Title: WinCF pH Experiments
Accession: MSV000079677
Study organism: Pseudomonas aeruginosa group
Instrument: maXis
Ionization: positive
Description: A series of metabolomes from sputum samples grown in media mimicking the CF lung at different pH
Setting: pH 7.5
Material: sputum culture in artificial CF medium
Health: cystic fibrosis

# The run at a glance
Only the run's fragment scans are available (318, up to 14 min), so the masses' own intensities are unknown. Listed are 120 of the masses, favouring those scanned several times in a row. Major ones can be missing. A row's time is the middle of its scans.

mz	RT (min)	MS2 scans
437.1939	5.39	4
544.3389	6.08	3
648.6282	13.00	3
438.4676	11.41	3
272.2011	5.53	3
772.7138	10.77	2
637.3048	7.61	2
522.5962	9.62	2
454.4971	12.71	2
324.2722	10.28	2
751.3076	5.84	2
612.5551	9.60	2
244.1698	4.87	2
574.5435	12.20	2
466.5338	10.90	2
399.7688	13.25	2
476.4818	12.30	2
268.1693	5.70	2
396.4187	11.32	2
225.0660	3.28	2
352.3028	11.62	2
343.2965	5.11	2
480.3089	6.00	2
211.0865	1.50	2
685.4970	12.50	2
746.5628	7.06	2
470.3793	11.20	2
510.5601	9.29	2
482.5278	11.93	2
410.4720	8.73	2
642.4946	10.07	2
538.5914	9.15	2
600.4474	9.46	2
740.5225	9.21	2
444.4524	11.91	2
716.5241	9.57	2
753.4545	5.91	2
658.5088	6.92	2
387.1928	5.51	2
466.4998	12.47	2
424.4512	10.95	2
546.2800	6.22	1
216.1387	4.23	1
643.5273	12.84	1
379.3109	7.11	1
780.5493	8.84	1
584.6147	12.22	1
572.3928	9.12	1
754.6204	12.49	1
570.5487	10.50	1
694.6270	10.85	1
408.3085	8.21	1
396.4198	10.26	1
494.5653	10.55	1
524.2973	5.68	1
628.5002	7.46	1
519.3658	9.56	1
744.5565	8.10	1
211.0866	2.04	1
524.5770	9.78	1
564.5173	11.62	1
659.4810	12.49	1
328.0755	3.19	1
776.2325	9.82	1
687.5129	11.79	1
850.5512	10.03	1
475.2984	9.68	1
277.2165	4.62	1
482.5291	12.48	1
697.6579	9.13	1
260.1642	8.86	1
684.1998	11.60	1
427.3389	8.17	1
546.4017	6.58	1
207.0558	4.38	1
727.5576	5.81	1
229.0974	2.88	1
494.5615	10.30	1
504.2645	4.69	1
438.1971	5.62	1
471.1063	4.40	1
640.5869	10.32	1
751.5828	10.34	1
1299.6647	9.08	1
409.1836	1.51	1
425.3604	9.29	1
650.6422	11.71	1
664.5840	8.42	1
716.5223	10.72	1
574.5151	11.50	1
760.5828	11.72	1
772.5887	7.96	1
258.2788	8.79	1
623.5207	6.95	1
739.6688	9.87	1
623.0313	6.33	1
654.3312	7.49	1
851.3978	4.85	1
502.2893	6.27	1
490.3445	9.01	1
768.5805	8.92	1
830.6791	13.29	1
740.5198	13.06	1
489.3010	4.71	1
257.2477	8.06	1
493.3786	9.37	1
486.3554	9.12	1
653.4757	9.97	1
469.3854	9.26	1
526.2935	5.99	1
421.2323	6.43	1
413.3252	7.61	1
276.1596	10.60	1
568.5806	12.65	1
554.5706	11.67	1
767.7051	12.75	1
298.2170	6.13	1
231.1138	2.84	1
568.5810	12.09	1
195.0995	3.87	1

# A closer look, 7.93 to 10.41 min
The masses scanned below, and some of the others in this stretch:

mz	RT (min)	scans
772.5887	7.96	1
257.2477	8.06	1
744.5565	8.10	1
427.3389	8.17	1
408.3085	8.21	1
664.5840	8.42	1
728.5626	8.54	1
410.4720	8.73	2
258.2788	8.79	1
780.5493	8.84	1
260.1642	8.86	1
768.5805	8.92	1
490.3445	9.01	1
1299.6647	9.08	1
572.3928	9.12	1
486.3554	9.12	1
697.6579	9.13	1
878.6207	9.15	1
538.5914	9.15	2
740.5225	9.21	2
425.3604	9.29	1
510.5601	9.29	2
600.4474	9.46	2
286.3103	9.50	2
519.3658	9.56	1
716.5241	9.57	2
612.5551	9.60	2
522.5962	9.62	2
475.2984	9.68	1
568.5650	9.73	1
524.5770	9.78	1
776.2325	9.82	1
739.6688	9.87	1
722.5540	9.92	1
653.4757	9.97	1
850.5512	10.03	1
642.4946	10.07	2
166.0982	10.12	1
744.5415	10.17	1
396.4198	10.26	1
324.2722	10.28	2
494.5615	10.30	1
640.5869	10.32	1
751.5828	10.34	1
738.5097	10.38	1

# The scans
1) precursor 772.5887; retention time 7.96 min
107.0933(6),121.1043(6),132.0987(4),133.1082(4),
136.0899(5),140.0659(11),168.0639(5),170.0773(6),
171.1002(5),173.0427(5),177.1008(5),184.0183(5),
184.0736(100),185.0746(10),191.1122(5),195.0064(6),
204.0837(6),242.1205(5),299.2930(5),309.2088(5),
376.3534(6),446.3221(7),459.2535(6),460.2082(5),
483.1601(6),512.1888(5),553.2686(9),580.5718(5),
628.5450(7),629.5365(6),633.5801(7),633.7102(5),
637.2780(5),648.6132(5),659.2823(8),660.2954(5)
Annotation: Level 4: C43H83NO8P+.
Annotated peaks:
- 184.0736 C5H15NO4P+
- 299.2930 C19H39O2+
- 628.5450 C37H75NO4P+
- 633.5801 C41H77O4+

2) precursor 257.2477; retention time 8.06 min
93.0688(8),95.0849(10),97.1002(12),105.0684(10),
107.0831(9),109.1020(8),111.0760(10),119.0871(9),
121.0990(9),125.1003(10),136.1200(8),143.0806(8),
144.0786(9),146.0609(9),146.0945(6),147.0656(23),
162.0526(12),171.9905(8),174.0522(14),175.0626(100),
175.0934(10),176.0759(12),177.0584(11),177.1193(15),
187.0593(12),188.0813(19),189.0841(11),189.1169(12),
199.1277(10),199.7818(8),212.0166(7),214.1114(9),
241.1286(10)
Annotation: Tentative composition C16H33O2+. Some main peaks are unassigned, so the spectrum may be mixed.

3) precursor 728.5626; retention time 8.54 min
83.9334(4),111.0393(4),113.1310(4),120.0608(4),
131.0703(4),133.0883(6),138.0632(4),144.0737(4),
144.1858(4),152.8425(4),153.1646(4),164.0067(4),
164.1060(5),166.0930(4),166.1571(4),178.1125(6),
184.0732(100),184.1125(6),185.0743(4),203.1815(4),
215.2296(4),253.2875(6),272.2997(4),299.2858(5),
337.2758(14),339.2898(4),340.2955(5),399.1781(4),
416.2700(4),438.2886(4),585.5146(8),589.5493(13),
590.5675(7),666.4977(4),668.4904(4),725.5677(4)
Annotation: The ion is C41H79NO7P+. Class: Glycerophospholipids. A better scan would help confirm this.
Annotated peaks:
- 164.1060 C10H14NO+
- 184.0732 C5H15NO4P+
- 184.1125 C13H14N+
- 253.2875 C18H37+
- 339.2898 C21H39O3+

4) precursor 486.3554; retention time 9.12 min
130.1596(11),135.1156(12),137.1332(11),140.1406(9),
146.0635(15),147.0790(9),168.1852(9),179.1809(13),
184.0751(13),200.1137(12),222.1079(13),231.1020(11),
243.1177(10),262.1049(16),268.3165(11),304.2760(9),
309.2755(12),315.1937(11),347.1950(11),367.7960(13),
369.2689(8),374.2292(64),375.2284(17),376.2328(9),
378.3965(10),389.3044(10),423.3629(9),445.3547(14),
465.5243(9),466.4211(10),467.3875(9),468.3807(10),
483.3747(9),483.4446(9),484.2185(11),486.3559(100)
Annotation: Low-mass fragments fit 137.1332 C10H17+, 130.1596 C8H20N+.

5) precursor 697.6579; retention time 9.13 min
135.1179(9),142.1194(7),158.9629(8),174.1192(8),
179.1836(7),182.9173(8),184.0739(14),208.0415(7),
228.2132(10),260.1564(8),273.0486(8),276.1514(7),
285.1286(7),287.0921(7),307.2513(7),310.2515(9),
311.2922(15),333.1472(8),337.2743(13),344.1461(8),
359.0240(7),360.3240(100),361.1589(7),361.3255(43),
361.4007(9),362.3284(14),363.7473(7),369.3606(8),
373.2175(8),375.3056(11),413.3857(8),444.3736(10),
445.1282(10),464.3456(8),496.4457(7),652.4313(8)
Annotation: Tentative composition C44H86N2NaO2+. Another ion of the same compound would help confirm this.
Annotated peaks:
- 311.2922 C20H39O2+
- 413.3857 C26H50N2Na+
- 496.4457 C32H59NNaO+

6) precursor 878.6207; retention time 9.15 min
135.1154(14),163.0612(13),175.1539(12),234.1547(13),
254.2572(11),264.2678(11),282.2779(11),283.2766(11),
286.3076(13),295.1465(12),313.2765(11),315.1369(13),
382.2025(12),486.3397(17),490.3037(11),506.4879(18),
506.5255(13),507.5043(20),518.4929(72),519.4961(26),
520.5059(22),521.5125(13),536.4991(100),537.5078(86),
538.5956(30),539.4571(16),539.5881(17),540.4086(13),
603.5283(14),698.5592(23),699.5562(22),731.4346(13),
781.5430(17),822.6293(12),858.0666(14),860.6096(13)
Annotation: Neutral losses: H2O to 860.6096, C6H12O6 to 698.5592.

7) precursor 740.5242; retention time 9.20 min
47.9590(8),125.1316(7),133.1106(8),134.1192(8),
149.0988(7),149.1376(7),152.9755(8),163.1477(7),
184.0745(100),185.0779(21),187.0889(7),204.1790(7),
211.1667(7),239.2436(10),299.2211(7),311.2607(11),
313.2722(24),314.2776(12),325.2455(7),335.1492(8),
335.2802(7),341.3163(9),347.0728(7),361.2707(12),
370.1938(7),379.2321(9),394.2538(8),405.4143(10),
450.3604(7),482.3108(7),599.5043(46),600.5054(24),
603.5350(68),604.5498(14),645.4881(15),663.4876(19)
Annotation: The ion is C41H75NO8P+. Class: Glycerophospholipids.
Annotated peaks:
- 125.1316 C9H17+
- 163.1477 C12H19+
- 299.2211 C17H31O4+
- 311.2607 C22H33N+•
- 313.2722 C19H37O3+
- 335.2802 C18H39O5+
- 394.2538 C29H32N+
- 599.5043 C39H67O4+
- 603.5350 C39H71O4+

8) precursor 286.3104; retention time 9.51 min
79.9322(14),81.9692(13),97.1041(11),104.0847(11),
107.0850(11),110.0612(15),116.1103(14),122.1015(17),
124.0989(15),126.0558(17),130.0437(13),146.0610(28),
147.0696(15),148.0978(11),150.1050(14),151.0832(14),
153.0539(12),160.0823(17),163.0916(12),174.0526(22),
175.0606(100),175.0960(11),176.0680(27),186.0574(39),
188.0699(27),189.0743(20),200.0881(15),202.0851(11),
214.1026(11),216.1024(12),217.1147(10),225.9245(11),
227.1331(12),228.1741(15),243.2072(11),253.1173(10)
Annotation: Tentative composition C18H40NO+. Some main peaks are unassigned, so the spectrum may be mixed.

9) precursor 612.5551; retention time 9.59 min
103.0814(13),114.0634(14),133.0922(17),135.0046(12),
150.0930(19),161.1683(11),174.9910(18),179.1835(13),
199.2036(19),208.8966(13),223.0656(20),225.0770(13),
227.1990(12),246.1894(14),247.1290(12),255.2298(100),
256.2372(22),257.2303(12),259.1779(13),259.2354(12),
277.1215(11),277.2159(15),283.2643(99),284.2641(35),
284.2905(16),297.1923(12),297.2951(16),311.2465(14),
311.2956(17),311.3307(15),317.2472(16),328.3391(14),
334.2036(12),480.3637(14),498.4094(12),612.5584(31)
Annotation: Tentative composition C37H74NO5+.

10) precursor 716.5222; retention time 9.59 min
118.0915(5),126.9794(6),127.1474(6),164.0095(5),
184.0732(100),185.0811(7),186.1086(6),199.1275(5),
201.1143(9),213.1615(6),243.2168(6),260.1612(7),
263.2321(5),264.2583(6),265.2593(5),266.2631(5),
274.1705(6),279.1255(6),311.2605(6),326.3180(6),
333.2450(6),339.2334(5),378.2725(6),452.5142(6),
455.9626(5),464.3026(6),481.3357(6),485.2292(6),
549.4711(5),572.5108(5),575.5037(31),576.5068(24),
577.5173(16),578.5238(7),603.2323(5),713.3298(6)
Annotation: The ion is C39H75NO8P+. Class: Glycerophospholipids.
Annotated peaks:
- 126.9794 CH4O5P+
- 127.1474 C9H19+
- 164.0095 C4H7NO4P+
- 184.0732 C5H15NO4P+
- 185.0811 C9H13O4+
- 339.2334 C23H31O2+
- 575.5037 C37H67O4+
- 576.5068 C37H68O4+•
- 577.5173 C37H69O4+

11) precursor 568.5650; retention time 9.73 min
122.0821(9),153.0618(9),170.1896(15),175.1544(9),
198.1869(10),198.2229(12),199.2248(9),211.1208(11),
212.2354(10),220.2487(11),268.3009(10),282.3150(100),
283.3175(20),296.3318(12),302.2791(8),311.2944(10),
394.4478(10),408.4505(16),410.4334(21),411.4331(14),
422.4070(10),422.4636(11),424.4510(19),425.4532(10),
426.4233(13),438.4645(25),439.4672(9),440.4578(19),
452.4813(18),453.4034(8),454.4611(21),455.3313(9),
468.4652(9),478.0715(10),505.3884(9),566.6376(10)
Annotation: Tentative composition C36H74NO3+.
Annotated peaks:
- 170.1896 C11H24N+
- 268.3009 C18H38N+
- 282.3150 C19H40N+
- 296.3318 C20H42N+
- 311.2944 C20H39O2+
- 410.4334 C27H56NO+
- 424.4510 C28H58NO+
- 438.4645 C29H60NO+
- 452.4813 C30H62NO+
- 454.4611 C29H60NO2+

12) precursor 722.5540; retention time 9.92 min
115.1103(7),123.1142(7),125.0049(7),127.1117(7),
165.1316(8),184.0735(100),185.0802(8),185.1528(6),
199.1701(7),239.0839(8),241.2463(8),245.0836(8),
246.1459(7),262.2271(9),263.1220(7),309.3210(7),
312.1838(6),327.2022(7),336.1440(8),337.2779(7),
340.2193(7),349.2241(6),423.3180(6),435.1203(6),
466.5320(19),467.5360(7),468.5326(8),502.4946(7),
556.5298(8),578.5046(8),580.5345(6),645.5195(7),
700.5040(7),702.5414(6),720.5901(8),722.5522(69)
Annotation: Formula candidates: C42H76NO8+, score 0.22.

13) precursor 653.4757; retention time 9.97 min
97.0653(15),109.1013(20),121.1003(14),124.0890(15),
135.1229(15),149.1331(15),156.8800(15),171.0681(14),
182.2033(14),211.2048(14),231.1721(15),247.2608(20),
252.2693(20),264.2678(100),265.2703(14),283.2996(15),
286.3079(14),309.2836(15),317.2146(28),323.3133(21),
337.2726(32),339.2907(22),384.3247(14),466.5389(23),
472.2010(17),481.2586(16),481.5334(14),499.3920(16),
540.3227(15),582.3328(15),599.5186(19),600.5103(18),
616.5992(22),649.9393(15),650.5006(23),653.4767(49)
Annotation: Low-mass fragments fit 149.1331 C11H17+, 121.1003 C9H13+, 109.1013 C8H13+, 97.0653 C6H9O+.

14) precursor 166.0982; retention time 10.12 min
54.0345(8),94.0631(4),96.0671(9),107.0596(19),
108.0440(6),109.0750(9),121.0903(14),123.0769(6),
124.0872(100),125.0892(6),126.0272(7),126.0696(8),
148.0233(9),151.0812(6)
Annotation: Ion C8H12N3O+, likely [M+H]+ of C8H11N3O; structure open.
Candidates for C8H11N3O [M+H]+, with the chance of each:
- N-(4,6-dimethylpyrimidin-2-yl)acetamide, CC(=O)Nc1nc(C)cc(C)n1 18%
- none of these 82%
Annotated peaks:
- 54.0345 C3H4N+
- 107.0596 C6H7N2+ loss of C2H5NO
- 108.0440 C6H6NO+ loss of C2H6N2
- 109.0750 C6H9N2+ loss of C2H3NO
- 124.0872 C6H10N3+ loss of C2H2O

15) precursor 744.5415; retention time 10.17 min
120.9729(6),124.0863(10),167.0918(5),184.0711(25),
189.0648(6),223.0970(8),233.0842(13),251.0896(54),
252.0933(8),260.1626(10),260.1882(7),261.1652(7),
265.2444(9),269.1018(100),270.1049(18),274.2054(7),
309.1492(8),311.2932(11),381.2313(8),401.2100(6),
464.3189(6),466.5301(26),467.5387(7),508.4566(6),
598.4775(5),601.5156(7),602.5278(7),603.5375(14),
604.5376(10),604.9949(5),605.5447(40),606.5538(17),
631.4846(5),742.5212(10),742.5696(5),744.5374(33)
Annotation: Low-mass fragments fit 124.0863 C6H10N3+.

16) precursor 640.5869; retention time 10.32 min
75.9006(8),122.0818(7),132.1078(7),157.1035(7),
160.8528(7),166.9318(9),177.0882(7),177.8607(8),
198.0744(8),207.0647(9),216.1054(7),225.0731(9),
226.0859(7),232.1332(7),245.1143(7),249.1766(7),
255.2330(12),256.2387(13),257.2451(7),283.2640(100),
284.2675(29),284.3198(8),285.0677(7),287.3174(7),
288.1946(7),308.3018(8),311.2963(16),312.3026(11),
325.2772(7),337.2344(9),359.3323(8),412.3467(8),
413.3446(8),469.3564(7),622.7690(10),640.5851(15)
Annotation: Tentative composition C39H78NO5+.
Annotated peaks:
- 255.2330 C16H31O2+
- 283.2640 C18H35O2+
- 640.5851 C39H78NO5+ precursor

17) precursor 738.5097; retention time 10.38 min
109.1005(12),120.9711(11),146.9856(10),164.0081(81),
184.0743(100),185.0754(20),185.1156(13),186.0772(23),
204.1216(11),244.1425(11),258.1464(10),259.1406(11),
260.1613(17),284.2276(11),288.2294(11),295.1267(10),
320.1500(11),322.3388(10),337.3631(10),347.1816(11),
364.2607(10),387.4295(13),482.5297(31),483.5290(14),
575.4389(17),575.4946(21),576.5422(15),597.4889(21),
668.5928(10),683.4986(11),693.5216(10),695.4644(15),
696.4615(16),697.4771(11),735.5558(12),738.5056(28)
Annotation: Tentative composition C41H73NO8P+. Class: Glycerophospholipids.
Annotated peaks:
- 109.1005 C8H13+
- 204.1216 C9H18NO4+
- 258.1464 C9H25NO5P+
- 320.1500 C17H22NO5+
- 347.1816 C13H32O8P+
- 482.5297 C32H68NO+
- 597.4889 C39H65O4+
- 683.4986 C39H72O7P+ loss of C2HNO
- 695.4644 C39H68O8P+ loss of C2H5N
- 696.4615 C38H67NO8P+ loss of C3H6
- 697.4771 C39H70O8P+ loss of C2H3N
- 738.5056 C41H73NO8P+ precursor

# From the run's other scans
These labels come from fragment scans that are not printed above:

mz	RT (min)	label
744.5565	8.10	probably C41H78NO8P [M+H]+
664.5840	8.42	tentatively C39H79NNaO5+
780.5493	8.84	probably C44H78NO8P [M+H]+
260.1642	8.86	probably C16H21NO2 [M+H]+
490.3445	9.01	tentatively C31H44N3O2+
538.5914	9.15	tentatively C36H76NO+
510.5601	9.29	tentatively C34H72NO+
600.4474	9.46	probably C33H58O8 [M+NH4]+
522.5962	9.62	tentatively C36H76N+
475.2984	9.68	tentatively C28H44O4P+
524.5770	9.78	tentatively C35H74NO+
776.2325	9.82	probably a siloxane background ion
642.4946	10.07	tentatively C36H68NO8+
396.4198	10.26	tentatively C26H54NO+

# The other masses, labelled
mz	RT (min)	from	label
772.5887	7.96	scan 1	C43H83NO8P+
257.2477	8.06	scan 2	tentatively C16H33O2+ (the spectrum may be mixed)
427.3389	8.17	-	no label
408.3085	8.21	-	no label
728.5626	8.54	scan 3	probably C41H79NO7P+
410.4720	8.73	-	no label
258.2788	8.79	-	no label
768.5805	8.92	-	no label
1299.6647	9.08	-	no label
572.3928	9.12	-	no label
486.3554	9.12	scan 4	no label
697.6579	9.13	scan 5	tentatively C44H86N2NaO2+
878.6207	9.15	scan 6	no label
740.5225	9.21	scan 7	C41H75NO8P+
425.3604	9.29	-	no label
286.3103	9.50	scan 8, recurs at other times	tentatively C18H40NO+ (the spectrum may be mixed) (perhaps background, or a peak's tail)
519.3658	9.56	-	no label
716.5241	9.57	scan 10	C39H75NO8P+
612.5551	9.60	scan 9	tentatively C37H74NO5+
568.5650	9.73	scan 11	tentatively C36H74NO3+
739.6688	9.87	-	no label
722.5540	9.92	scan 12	no label
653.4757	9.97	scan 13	no label
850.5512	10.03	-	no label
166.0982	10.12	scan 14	probably C8H11N3O [M+H]+
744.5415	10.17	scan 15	no label
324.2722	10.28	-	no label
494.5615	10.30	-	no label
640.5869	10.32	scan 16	tentatively C39H78NO5+
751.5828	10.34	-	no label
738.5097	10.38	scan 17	tentatively C41H73NO8P+